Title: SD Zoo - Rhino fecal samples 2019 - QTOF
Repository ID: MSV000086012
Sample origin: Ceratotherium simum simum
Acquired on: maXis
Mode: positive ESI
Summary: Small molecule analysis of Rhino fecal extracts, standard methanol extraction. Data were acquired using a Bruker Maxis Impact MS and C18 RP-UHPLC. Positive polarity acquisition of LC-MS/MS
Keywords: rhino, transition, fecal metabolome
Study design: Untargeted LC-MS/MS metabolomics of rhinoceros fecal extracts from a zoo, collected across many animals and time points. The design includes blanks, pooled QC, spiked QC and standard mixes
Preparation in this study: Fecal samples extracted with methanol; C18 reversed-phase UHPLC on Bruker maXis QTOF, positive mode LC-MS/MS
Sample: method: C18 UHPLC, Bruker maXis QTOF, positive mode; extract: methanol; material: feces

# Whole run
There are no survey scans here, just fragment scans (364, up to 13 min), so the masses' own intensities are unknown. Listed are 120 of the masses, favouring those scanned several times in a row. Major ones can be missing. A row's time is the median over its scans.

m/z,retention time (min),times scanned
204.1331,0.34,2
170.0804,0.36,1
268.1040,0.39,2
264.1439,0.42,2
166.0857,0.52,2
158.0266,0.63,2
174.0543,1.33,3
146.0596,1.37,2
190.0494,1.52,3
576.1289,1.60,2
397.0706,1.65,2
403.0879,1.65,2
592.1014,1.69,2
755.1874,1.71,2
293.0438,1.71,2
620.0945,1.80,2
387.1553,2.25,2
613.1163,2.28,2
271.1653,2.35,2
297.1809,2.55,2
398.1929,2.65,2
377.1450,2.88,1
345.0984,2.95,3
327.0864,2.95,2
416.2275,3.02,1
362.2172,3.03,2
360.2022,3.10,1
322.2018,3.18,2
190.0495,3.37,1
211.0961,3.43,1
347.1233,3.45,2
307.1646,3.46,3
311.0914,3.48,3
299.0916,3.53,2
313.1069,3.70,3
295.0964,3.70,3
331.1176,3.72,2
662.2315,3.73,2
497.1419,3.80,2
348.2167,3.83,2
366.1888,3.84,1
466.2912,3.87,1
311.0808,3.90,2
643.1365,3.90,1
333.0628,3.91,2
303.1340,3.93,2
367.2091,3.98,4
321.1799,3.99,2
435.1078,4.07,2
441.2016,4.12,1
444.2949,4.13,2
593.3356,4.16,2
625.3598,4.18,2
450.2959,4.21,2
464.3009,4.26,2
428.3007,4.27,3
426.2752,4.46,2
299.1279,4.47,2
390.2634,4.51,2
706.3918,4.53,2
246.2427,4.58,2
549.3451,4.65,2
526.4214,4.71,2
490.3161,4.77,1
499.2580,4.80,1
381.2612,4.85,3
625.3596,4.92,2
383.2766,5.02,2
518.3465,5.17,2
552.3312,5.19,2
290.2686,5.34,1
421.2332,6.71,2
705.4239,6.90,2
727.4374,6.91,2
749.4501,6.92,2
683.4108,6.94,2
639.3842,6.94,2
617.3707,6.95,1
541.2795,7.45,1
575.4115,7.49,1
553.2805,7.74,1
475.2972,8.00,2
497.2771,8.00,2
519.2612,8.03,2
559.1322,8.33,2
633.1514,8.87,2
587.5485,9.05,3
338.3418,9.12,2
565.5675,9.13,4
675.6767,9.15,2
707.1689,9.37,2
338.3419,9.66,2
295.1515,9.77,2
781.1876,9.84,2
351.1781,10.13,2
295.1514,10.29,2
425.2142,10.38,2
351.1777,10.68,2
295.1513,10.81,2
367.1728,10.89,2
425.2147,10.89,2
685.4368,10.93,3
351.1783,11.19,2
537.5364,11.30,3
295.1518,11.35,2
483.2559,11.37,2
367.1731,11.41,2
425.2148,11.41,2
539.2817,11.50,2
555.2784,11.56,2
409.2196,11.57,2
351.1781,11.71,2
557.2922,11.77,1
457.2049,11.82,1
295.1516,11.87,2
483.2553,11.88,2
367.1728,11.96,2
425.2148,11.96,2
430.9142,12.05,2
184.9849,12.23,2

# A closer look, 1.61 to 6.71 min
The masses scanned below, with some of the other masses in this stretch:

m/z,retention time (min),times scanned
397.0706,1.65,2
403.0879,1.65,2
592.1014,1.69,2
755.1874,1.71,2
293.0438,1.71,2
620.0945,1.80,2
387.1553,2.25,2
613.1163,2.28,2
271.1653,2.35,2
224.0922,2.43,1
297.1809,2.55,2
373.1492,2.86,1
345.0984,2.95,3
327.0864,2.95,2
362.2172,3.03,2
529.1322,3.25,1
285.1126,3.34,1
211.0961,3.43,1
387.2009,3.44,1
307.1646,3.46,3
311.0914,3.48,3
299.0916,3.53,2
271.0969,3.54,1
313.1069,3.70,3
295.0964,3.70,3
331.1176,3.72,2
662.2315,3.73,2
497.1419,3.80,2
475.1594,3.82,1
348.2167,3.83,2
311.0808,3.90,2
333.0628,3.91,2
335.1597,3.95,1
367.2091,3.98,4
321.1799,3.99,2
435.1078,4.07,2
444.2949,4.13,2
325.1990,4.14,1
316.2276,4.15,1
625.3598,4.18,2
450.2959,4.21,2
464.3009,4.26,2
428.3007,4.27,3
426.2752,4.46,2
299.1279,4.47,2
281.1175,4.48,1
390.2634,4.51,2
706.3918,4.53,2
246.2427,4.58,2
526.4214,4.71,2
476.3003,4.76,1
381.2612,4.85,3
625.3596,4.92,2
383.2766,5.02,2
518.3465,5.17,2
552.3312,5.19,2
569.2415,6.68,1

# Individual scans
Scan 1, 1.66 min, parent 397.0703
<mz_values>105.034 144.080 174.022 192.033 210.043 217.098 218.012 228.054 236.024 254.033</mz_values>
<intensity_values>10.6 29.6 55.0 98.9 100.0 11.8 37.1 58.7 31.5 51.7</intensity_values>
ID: Fragments with one fitting formula: 144.080 C10H10N+. Candidate ion formulas, none certain: C16H17N2O8S+ 0.29. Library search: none.

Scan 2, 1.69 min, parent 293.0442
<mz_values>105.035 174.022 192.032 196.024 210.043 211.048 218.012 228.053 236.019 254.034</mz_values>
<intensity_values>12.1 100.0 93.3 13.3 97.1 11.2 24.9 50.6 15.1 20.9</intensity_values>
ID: Precursor loses C2H5NO2 to 218.012. Candidate ion formulas, none certain: C9H13N2O7S+ 0.19; C12H10ClN4O3+ 0.09. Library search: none.

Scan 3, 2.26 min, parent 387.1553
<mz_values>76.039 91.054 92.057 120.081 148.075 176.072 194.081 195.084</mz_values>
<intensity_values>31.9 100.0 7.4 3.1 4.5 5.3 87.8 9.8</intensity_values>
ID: Composition C20H23N2O6+; not identified further. Class: Carboxylic acids and derivatives.
Assigned peaks: 76.039 C2H6NO2+ | 91.054 C7H7+ | 148.075 C9H10NO+ | 194.081 C10H12NO3+

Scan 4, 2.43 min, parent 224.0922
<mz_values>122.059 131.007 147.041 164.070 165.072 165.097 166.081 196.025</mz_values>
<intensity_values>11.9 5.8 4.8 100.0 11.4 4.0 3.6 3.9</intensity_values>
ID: Composition C11H14NO4+; not identified further. A better scan would help confirm this.
Assigned peaks: 122.059 C7H8NO+ | 164.070 C9H10NO2+ (C2H4O2 lost)

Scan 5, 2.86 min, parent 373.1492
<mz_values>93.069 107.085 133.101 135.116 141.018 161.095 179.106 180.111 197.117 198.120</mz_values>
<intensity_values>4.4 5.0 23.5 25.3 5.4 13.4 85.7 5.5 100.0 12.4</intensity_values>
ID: Likely formula C17H24O9 ([M+H]+, ion C17H25O9+).
Chance of each structure for C17H24O9 [M+H]+: CC1(C)CC(OC2OC(C(=O)O)C(O)C(O)C2O)CC2(C)OC(=O)C=C12 (in silico): 16% | something else: 84%
Assigned peaks: 93.069 C7H9+ | 107.085 C8H11+ | 133.101 C10H13+ | 135.116 C10H15+ | 141.018 C6H5O4+ | 161.095 C11H13O+ | 179.106 C11H15O2+ | 197.117 C11H17O3+

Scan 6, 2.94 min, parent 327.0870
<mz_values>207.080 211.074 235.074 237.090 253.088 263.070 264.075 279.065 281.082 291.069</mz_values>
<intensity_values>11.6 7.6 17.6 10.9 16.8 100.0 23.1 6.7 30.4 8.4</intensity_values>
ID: Likely formula C18H14O6 ([M+H]+, ion C18H15O6+).
Assigned peaks: 207.080 C15H11O+ | 211.074 C14H11O2+ | 235.074 C16H11O2+ (C2H4O4 lost) | 237.090 C16H13O2+ (C2H2O4 lost) | 263.070 C17H11O3+ (CH2O2 + H2O lost) | 279.065 C17H11O4+ (CH4O2 lost) | 281.082 C17H13O4+ (CH2O2 lost)

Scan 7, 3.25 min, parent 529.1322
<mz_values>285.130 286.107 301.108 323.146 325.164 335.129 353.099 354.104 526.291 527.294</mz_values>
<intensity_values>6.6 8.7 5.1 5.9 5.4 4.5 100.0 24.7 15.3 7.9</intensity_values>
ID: Tentative composition C24H26NaO12+.
Assigned peaks: 301.108 C17H17O5+

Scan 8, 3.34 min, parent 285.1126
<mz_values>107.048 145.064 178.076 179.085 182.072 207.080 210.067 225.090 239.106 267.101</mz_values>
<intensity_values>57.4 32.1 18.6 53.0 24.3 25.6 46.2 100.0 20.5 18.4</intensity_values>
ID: Likely formula C17H16O4 ([M+H]+, ion C17H17O4+).
Assigned peaks: 107.048 C7H7O+ | 145.064 C10H9O+ | 179.085 C14H11+ | 207.080 C15H11O+ (C2H6O3 lost) | 225.090 C15H13O2+ (C2H4O2 lost) | 239.106 C16H15O2+ (CH2O2 lost) | 267.101 C17H15O3+ (H2O lost)

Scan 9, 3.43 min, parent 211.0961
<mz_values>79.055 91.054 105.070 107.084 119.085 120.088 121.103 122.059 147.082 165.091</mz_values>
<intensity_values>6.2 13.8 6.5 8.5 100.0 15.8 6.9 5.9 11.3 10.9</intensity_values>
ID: Likely formula C11H14O4 ([M+H]+, ion C11H15O4+).
Assigned peaks: 91.054 C7H7+ | 105.070 C8H9+ | 107.084 C8H11+ | 119.085 C9H11+ (C2H4O4 lost) | 165.091 C10H13O2+ (CH2O2 lost)

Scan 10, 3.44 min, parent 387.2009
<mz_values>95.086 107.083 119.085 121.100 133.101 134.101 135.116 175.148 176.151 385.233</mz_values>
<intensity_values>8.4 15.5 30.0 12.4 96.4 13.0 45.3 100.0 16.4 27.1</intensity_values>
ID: Likely formula C19H30O8 ([M+H]+, ion C19H31O8+).
Assigned peaks: 95.086 C7H11+ | 119.085 C9H11+ | 121.100 C9H13+ | 133.101 C10H13+ | 135.116 C10H15+ | 175.148 C13H19+

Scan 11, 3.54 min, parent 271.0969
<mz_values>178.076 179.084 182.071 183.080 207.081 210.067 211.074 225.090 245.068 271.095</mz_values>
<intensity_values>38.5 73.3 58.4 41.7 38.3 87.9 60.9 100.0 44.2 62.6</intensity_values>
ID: Composition C16H15O4+; not identified further.
Assigned peaks: 179.084 C14H11+ (C2H4O4 lost) | 183.080 C13H11O+ (C3H4O3 lost) | 207.081 C15H11O+ (CH2O2 + H2O lost) | 211.074 C14H11O2+ (C2H4O2 lost) | 225.090 C15H13O2+ (CH2O2 lost) | 271.095 C16H15O4+ (precursor)

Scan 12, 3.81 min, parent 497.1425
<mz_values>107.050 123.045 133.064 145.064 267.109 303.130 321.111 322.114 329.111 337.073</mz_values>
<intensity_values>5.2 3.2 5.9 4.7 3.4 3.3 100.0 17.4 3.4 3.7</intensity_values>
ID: Likely formula C24H26O10 ([M+Na]+, ion C24H26NaO10+). Class: Lignan glycosides. Another ion of the same compound would help confirm this.
Assigned peaks: 107.050 C7H7O+ | 133.064 C9H9O+ | 145.064 C10H9O+

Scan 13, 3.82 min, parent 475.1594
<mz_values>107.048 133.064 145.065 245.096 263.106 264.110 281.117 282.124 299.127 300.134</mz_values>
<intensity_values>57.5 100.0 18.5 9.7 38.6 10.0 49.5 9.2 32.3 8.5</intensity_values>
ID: Elutes with scan 12, and together they fit one molecule, C24H26O10, as [M+Na]+ there and [M+H]+ here. That would make the ion C24H27O10+.
Chance of each structure for C24H26O10 [M+H]+: Enterolactone 3''-glucuronide, O=C1OCC(Cc2cccc(OC3OC(C(=O)O)C(O)C(O)C3O)c2)C1Cc1cccc(O)c1: 36% | Enterolactone 3'-glucuronide, O=C1OCC(Cc2cccc(O)c2)C1Cc1cccc(OC2OC(C(=O)O)C(O)C(O)C2O)c1: 32% | something else: 32%
Assigned peaks: 107.048 C7H7O+ | 133.064 C9H9O+ | 145.065 C10H9O+ | 245.096 C18H13O+ | 263.106 C18H15O2+ | 281.117 C18H17O3+ | 299.127 C18H19O4+

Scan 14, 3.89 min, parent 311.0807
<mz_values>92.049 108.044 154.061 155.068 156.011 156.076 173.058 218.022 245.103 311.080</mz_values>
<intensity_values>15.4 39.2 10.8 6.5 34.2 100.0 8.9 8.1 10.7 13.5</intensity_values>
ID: Composition C12H15N4O4S+; not identified further. Class: Benzene and substituted derivatives.
Assigned peaks: 92.049 C6H6N+ | 108.044 C6H6NO+ | 154.061 C6H8N3O2+ | 156.011 C6H6NO2S+ | 156.076 C6H10N3O2+ | 218.022 C6H8N3O4S+ (C6H7N lost) | 245.103 C12H13N4O2+ (H2O2S lost) | 311.080 C12H15N4O4S+ (precursor)

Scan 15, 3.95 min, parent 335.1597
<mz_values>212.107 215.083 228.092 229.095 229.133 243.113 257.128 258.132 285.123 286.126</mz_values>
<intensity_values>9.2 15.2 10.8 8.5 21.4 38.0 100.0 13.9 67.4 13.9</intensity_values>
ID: Likely formula C17H22N2O5 ([M+H]+, ion C17H23N2O5+).
Assigned peaks: 212.107 C14H14NO+ | 229.095 C13H13N2O2+ | 229.133 C14H17N2O+ | 243.113 C14H15N2O2+ (C3H8O3 lost) | 257.128 C15H17N2O2+ (C2H6O3 lost) | 285.123 C16H17N2O3+

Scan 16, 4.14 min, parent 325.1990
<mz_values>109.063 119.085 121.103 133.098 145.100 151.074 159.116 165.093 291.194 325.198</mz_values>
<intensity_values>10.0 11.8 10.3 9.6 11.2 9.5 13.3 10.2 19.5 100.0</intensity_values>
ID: Fragments with one fitting formula: 119.085 C9H11+. Formula: undetermined. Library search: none.

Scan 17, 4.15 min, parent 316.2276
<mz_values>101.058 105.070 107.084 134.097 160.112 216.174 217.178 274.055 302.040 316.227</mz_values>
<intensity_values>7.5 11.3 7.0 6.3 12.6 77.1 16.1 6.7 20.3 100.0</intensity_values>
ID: Composition C20H30NO2+; not identified further.
Assigned peaks: 101.058 C5H9O2+ | 105.070 C8H9+ | 107.084 C8H11+ | 134.097 C9H12N+ | 160.112 C11H14N+ | 216.174 C15H22N+ | 316.227 C20H30NO2+ (precursor)

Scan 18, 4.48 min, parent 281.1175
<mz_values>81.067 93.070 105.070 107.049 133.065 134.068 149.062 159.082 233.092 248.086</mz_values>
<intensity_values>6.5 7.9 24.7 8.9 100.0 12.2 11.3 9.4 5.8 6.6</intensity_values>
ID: Tentative composition C18H17O3+.
Assigned peaks: 93.070 C7H9+ | 105.070 C8H9+ | 107.049 C7H7O+ | 133.065 C9H9O+

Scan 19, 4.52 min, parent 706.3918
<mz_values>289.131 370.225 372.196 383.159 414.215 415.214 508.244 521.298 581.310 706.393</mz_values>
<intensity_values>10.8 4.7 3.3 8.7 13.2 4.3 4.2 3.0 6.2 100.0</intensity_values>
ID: Formula: undetermined. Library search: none.

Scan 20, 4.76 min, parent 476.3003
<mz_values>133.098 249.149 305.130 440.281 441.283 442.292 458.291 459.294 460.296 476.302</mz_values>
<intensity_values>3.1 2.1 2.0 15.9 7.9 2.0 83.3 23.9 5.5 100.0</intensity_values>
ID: Composition C27H42NO6+; not identified further.
Assigned peaks: 440.281 C27H38NO4+ (2 H2O lost) | 458.291 C27H40NO5+ (H2O lost) | 476.302 C27H42NO6+ (precursor)

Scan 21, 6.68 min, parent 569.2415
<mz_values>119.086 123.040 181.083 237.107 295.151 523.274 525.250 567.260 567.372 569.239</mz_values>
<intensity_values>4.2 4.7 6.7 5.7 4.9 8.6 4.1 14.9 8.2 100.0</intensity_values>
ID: Precursor loses CO2 to 525.250. Formula: undetermined. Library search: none.

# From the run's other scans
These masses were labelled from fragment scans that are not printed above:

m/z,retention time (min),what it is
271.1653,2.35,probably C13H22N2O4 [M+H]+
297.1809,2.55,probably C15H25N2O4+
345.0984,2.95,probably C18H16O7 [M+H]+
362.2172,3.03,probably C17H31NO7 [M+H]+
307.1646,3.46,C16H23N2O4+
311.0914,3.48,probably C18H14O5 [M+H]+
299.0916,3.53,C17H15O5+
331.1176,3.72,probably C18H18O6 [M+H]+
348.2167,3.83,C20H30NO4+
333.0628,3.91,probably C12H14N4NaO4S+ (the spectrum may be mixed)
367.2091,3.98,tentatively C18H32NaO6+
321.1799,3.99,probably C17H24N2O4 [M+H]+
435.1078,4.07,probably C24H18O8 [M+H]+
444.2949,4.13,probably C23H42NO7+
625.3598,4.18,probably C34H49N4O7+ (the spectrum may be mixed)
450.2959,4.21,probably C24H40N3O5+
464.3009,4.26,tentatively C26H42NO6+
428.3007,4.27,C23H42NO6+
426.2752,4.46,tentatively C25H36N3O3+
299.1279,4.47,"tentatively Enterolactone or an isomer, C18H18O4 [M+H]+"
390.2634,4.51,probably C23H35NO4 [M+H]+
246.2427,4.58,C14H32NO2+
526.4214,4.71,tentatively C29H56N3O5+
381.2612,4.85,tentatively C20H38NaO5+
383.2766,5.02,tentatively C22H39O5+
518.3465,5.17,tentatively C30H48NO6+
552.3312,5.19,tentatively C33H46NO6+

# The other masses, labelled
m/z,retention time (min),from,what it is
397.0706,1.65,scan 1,no label
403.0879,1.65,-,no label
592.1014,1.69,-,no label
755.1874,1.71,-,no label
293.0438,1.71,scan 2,no label
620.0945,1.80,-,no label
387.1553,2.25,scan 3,C20H23N2O6+
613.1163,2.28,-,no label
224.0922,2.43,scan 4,probably C11H14NO4+
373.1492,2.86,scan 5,probably C17H24O9 [M+H]+
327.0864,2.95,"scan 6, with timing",probably [M+H-H2O]+ of the molecule that gives 345.0984 (C18H16O7)
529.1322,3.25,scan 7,tentatively C24H26NaO12+
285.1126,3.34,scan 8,probably C17H16O4 [M+H]+
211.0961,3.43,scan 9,probably C11H14O4 [M+H]+
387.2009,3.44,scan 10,probably C19H30O8 [M+H]+
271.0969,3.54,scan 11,C16H15O4+
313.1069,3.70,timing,probably [M+H-H2O]+ of the molecule that gives 331.1176 (C18H18O6)
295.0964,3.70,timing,probably [M+H-2H2O]+ of the molecule that gives 331.1176 (C18H18O6)
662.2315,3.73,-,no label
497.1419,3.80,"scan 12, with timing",probably [M+Na]+ of the molecule that gives 475.1594 (C24H26O10)
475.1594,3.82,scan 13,probably C24H26O10 [M+H]+
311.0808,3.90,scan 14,C12H15N4O4S+
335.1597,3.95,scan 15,probably C17H22N2O5 [M+H]+
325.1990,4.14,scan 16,no label
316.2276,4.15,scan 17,C20H30NO2+
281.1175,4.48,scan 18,tentatively C18H17O3+
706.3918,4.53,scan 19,no label
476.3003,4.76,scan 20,C27H42NO6+
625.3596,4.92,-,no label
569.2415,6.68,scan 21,no label

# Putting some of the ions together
- At 2.95 min, 2 masses probably come from one molecule, C18H16O7: 345.0984 [M+H]+ and 327.0864 [M+H-H2O]+.
- At 3.72 min, 3 masses probably come from one molecule, C18H18O6: 331.1176 [M+H]+, 313.1069 [M+H-H2O]+ and 295.0964 [M+H-2H2O]+.
- At 3.82 min, 2 masses probably come from one molecule, C24H26O10: 475.1594 [M+H]+ and 497.1419 [M+Na]+.